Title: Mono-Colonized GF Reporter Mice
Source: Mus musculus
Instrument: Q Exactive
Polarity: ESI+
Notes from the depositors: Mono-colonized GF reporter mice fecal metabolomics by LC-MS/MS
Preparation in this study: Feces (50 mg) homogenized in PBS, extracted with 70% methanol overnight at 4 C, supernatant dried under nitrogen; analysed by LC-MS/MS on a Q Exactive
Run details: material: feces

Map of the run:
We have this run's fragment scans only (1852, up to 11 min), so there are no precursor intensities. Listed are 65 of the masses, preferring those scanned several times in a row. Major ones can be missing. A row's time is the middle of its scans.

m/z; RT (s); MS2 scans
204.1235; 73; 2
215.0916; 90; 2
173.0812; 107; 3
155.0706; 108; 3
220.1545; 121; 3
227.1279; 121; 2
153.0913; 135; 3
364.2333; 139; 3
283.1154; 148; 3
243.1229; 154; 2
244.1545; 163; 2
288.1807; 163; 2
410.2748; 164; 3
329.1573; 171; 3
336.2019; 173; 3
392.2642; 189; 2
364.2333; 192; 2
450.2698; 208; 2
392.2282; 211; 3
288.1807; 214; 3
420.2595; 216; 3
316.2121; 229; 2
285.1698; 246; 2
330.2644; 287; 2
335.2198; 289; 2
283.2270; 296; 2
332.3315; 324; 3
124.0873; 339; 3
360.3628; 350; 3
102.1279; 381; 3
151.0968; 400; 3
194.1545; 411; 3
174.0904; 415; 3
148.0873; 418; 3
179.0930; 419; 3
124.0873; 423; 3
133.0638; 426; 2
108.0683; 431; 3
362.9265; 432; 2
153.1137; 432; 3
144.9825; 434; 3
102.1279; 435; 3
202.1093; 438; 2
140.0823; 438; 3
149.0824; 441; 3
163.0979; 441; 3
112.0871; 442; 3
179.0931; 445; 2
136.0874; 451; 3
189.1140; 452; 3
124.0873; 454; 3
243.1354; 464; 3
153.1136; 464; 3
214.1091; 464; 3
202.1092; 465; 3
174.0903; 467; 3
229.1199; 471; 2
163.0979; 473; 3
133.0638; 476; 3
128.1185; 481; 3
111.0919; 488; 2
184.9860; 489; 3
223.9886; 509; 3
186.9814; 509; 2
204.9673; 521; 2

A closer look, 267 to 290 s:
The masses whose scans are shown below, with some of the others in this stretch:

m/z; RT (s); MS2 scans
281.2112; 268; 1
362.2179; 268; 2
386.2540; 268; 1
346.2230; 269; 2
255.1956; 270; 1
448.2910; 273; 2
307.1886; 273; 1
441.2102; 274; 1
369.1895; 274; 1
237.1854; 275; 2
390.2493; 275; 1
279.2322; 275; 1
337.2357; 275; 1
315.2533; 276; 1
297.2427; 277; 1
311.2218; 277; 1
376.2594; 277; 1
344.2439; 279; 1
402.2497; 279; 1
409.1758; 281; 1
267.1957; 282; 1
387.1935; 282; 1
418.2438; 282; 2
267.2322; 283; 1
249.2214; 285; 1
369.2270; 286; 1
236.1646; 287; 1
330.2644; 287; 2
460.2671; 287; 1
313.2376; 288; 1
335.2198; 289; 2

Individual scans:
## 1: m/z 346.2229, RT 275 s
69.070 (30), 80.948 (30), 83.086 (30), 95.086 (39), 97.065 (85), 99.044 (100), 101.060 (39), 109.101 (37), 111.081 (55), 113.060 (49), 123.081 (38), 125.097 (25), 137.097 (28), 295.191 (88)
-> Ion C17H32NO6+, likely [M+NH4]+ of C17H28O6; structure open.
Annotated peaks:
  69.070: C5H9+
  83.086: C6H11+
  95.086: C7H11+
  97.065: C6H9O+
  99.044: C5H7O2+
  101.060: C5H9O2+
  109.101: C8H13+
  111.081: C7H11O+
  113.060: C6H9O2+
  125.097: C8H13O+
  137.097: C9H13O+

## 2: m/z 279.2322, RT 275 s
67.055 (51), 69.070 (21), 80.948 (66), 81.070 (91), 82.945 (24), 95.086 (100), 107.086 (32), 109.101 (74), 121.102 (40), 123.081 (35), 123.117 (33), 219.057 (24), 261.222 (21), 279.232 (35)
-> Ion formula C18H31O2+; adduct and structure open.
Annotated peaks:
  67.055: C5H7+
  69.070: C5H9+
  81.070: C6H9+
  95.086: C7H11+
  107.086: C8H11+
  109.101: C8H13+
  123.117: C9H15+
  261.222: C18H29O+ (loss of H2O)
  279.232: C18H31O2+ precursor

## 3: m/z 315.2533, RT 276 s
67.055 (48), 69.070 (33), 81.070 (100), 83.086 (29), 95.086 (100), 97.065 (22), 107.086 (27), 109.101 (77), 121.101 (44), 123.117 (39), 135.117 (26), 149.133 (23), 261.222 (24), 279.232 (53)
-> Tentatively the lipid FA 18:1;O2 (C18H34O4, [M+H]+).
Annotated peaks:
  67.055: C5H7+
  69.070: C5H9+
  81.070: C6H9+
  83.086: C6H11+
  95.086: C7H11+
  97.065: C6H9O+
  107.086: C8H11+
  109.101: C8H13+
  123.117: C9H15+
  135.117: C10H15+
  149.133: C11H17+
  261.222: C18H29O+ (loss of 3 H2O)
  279.232: C18H31O2+ (loss of 2 H2O)

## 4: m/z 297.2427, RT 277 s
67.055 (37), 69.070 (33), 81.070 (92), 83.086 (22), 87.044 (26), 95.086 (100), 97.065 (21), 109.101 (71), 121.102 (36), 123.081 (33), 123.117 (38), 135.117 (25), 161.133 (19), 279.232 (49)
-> Comes out with scan 3, and together they fit one molecule, C18H34O4, as [M+H]+ there and [M+H-H2O]+ here. The ion is then C18H33O3+.
Annotated peaks:
  67.055: C5H7+
  69.070: C5H9+
  81.070: C6H9+
  83.086: C6H11+
  87.044: C4H7O2+
  95.086: C7H11+
  97.065: C6H9O+
  109.101: C8H13+
  123.117: C9H15+
  135.117: C10H15+
  161.133: C12H17+
  279.232: C18H31O2+ (loss of H2O)

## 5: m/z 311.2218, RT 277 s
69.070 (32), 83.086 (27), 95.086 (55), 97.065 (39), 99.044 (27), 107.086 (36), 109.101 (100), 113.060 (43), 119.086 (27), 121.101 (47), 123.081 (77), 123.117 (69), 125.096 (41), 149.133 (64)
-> Ion formula C18H31O4+; adduct and structure open.
Annotated peaks:
  69.070: C5H9+
  83.086: C6H11+
  95.086: C7H11+
  97.065: C6H9O+
  99.044: C5H7O2+
  107.086: C8H11+
  109.101: C8H13+
  113.060: C6H9O2+
  119.086: C9H11+
  123.117: C9H15+
  125.096: C8H13O+
  149.133: C11H17+

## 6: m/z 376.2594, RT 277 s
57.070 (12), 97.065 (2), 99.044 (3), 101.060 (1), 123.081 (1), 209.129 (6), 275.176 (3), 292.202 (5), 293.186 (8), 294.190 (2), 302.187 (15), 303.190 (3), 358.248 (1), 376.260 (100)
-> Ion formula C21H34N3O3+; adduct and structure open.
Annotated peaks:
  57.070: C4H9+
  97.065: C6H9O+
  99.044: C5H7O2+
  101.060: C5H9O2+
  209.129: C11H17N2O2+
  275.176: C16H23N2O2+
  292.202: C16H26N3O2+ (loss of C5H8O)
  293.186: C16H25N2O3+ (loss of C5H9N)
  302.187: C17H24N3O2+ (loss of C4H10O)
  376.260: C21H34N3O3+ precursor

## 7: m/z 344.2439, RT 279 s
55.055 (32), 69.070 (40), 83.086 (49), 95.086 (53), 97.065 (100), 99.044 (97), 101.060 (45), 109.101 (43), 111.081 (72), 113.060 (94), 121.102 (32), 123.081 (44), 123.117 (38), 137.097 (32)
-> Ion formula probably C18H34NO5+.
Annotated peaks:
  55.055: C4H7+
  69.070: C5H9+
  83.086: C6H11+
  95.086: C7H11+
  97.065: C6H9O+
  99.044: C5H7O2+
  101.060: C5H9O2+
  109.101: C8H13+
  111.081: C7H11O+
  113.060: C6H9O2+
  123.117: C9H15+
  137.097: C9H13O+

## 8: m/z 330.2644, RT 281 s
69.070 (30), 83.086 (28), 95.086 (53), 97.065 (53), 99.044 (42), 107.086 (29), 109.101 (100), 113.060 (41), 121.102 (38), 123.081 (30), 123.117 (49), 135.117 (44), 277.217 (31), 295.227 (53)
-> Ion C18H36NO4+, likely [M+NH4]+ of C18H32O4; structure open.
Annotated peaks:
  69.070: C5H9+
  83.086: C6H11+
  95.086: C7H11+
  97.065: C6H9O+
  99.044: C5H7O2+
  107.086: C8H11+
  109.101: C8H13+
  113.060: C6H9O2+
  123.117: C9H15+
  135.117: C10H15+
  277.217: C18H29O2+ (loss of 2 H2O + NH3)
  295.227: C18H31O3+ (loss of H2O + NH3)

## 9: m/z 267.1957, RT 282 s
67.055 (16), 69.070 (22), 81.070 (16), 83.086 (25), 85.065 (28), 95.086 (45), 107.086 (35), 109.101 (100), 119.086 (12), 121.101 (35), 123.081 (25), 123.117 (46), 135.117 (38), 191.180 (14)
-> Ion formula C16H27O3+; adduct and structure open.
Annotated peaks:
  67.055: C5H7+
  69.070: C5H9+
  81.070: C6H9+
  83.086: C6H11+
  85.065: C5H9O+
  95.086: C7H11+
  107.086: C8H11+
  109.101: C8H13+
  119.086: C9H11+
  123.117: C9H15+
  135.117: C10H15+
  191.180: C14H23+ (loss of C2H4O3)

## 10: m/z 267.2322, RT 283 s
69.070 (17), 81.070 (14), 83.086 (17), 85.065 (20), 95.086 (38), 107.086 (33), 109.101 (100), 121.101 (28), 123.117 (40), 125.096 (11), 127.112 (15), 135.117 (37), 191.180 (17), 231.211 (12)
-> Ion C17H31O2+, likely [M+H]+ of C17H30O2; structure open.
Annotated peaks:
  69.070: C5H9+
  81.070: C6H9+
  83.086: C6H11+
  85.065: C5H9O+
  95.086: C7H11+
  107.086: C8H11+
  109.101: C8H13+
  123.117: C9H15+
  125.096: C8H13O+
  127.112: C8H15O+
  135.117: C10H15+
  191.180: C14H23+ (loss of C3H8O2)
  231.211: C17H27+ (loss of 2 H2O)

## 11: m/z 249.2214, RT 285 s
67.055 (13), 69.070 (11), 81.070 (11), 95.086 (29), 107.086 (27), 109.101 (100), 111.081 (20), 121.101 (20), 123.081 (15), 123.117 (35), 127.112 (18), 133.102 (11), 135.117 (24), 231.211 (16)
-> Appears at about the same time as scan 10, and the two masses fit one molecule, C17H30O2, as [M+H]+ there and [M+H-H2O]+ here. That would make the ion C17H29O+.
Annotated peaks:
  67.055: C5H7+
  69.070: C5H9+
  81.070: C6H9+
  95.086: C7H11+
  107.086: C8H11+
  109.101: C8H13+
  111.081: C7H11O+
  123.117: C9H15+
  127.112: C8H15O+
  133.102: C10H13+
  135.117: C10H15+
  231.211: C17H27+ (loss of H2O)

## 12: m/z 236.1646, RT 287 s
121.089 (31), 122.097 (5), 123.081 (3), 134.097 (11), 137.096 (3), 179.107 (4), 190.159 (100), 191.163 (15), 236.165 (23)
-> Ion C14H22NO2+, likely [M+H]+ of C14H21NO2; structure open.
Annotated peaks:
  122.097: C8H12N+
  134.097: C9H12N+
  190.159: C13H20N+ (loss of CH2O2)
  236.165: C14H22NO2+ precursor
Candidates for C14H21NO2 [M+H]+, with the chance of each:
  2-(2,6-dimethylanilino)-4-methylpentanoic acid, Cc1cccc(C)c1NC(CC(C)C)C(=O)O (11%)
  2-(3,5-dimethylanilino)-4-methylpentanoic acid, Cc1cc(C)cc(NC(CC(C)C)C(=O)O)c1 (6%)
  not listed (83%)

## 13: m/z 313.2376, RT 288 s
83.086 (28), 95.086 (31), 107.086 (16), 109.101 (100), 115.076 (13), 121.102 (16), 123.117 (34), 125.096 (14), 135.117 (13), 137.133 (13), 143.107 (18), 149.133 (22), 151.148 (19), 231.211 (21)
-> Appears at about the same time as scan 8, and together they fit one molecule, C18H32O4, as [M+NH4]+ there and [M+H]+ here. The ion is then C18H33O4+.
Annotated peaks:
  83.086: C6H11+
  95.086: C7H11+
  107.086: C8H11+
  109.101: C8H13+
  115.076: C6H11O2+
  123.117: C9H15+
  125.096: C8H13O+
  135.117: C10H15+
  137.133: C10H17+
  143.107: C8H15O2+
  149.133: C11H17+
  151.148: C11H19+

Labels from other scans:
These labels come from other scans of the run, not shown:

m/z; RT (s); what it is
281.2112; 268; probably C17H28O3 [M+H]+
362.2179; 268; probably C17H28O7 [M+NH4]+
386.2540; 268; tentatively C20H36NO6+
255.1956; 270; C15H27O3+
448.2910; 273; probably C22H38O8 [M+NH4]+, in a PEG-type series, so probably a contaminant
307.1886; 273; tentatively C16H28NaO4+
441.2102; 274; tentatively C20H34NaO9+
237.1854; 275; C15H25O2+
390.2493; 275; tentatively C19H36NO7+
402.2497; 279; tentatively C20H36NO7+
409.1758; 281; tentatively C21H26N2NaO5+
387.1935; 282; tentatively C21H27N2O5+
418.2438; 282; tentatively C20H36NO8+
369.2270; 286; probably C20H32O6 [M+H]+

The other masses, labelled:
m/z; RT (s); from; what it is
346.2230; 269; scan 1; probably C17H28O6 [M+NH4]+
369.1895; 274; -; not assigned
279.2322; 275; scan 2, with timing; probably [M+H-2H2O]+ of the molecule that gives 315.2533 (tentatively FA 18:1;O2)
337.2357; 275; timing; probably [M+Na]+ of the molecule that gives 315.2533 (tentatively FA 18:1;O2)
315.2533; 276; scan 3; tentatively FA 18:1;O2, C18H34O4 [M+H]+
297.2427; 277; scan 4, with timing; probably [M+H-H2O]+ of the molecule that gives 315.2533 (tentatively FA 18:1;O2)
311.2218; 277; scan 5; C18H31O4+
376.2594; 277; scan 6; C21H34N3O3+
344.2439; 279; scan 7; tentatively C18H34NO5+
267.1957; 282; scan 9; C16H27O3+
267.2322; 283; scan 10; probably C17H30O2 [M+H]+
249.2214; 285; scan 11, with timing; probably [M+H-H2O]+ of the molecule that gives 267.2322 (C17H30O2)
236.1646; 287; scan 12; probably C14H21NO2 [M+H]+
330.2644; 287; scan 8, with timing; probably [M+NH4]+ of the molecule that gives 313.2376 (C18H32O4)
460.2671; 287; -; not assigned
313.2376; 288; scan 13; probably C18H32O4 [M+H]+
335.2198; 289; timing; probably [M+Na]+ of the molecule that gives 313.2376 (C18H32O4)

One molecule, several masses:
- At 276 s, 4 masses probably come from one molecule, tentatively FA 18:1;O2 (C18H34O4): 315.2533 [M+H]+, 337.2357 [M+Na]+, 297.2427 [M+H-H2O]+ and 279.2322 [M+H-2H2O]+.
- At 283 s, 2 masses probably come from one molecule, C17H30O2: 267.2322 [M+H]+ and 249.2214 [M+H-H2O]+.
- At 288 s, 3 masses probably come from one molecule, C18H32O4: 313.2376 [M+H]+, 335.2198 [M+Na]+ and 330.2644 [M+NH4]+.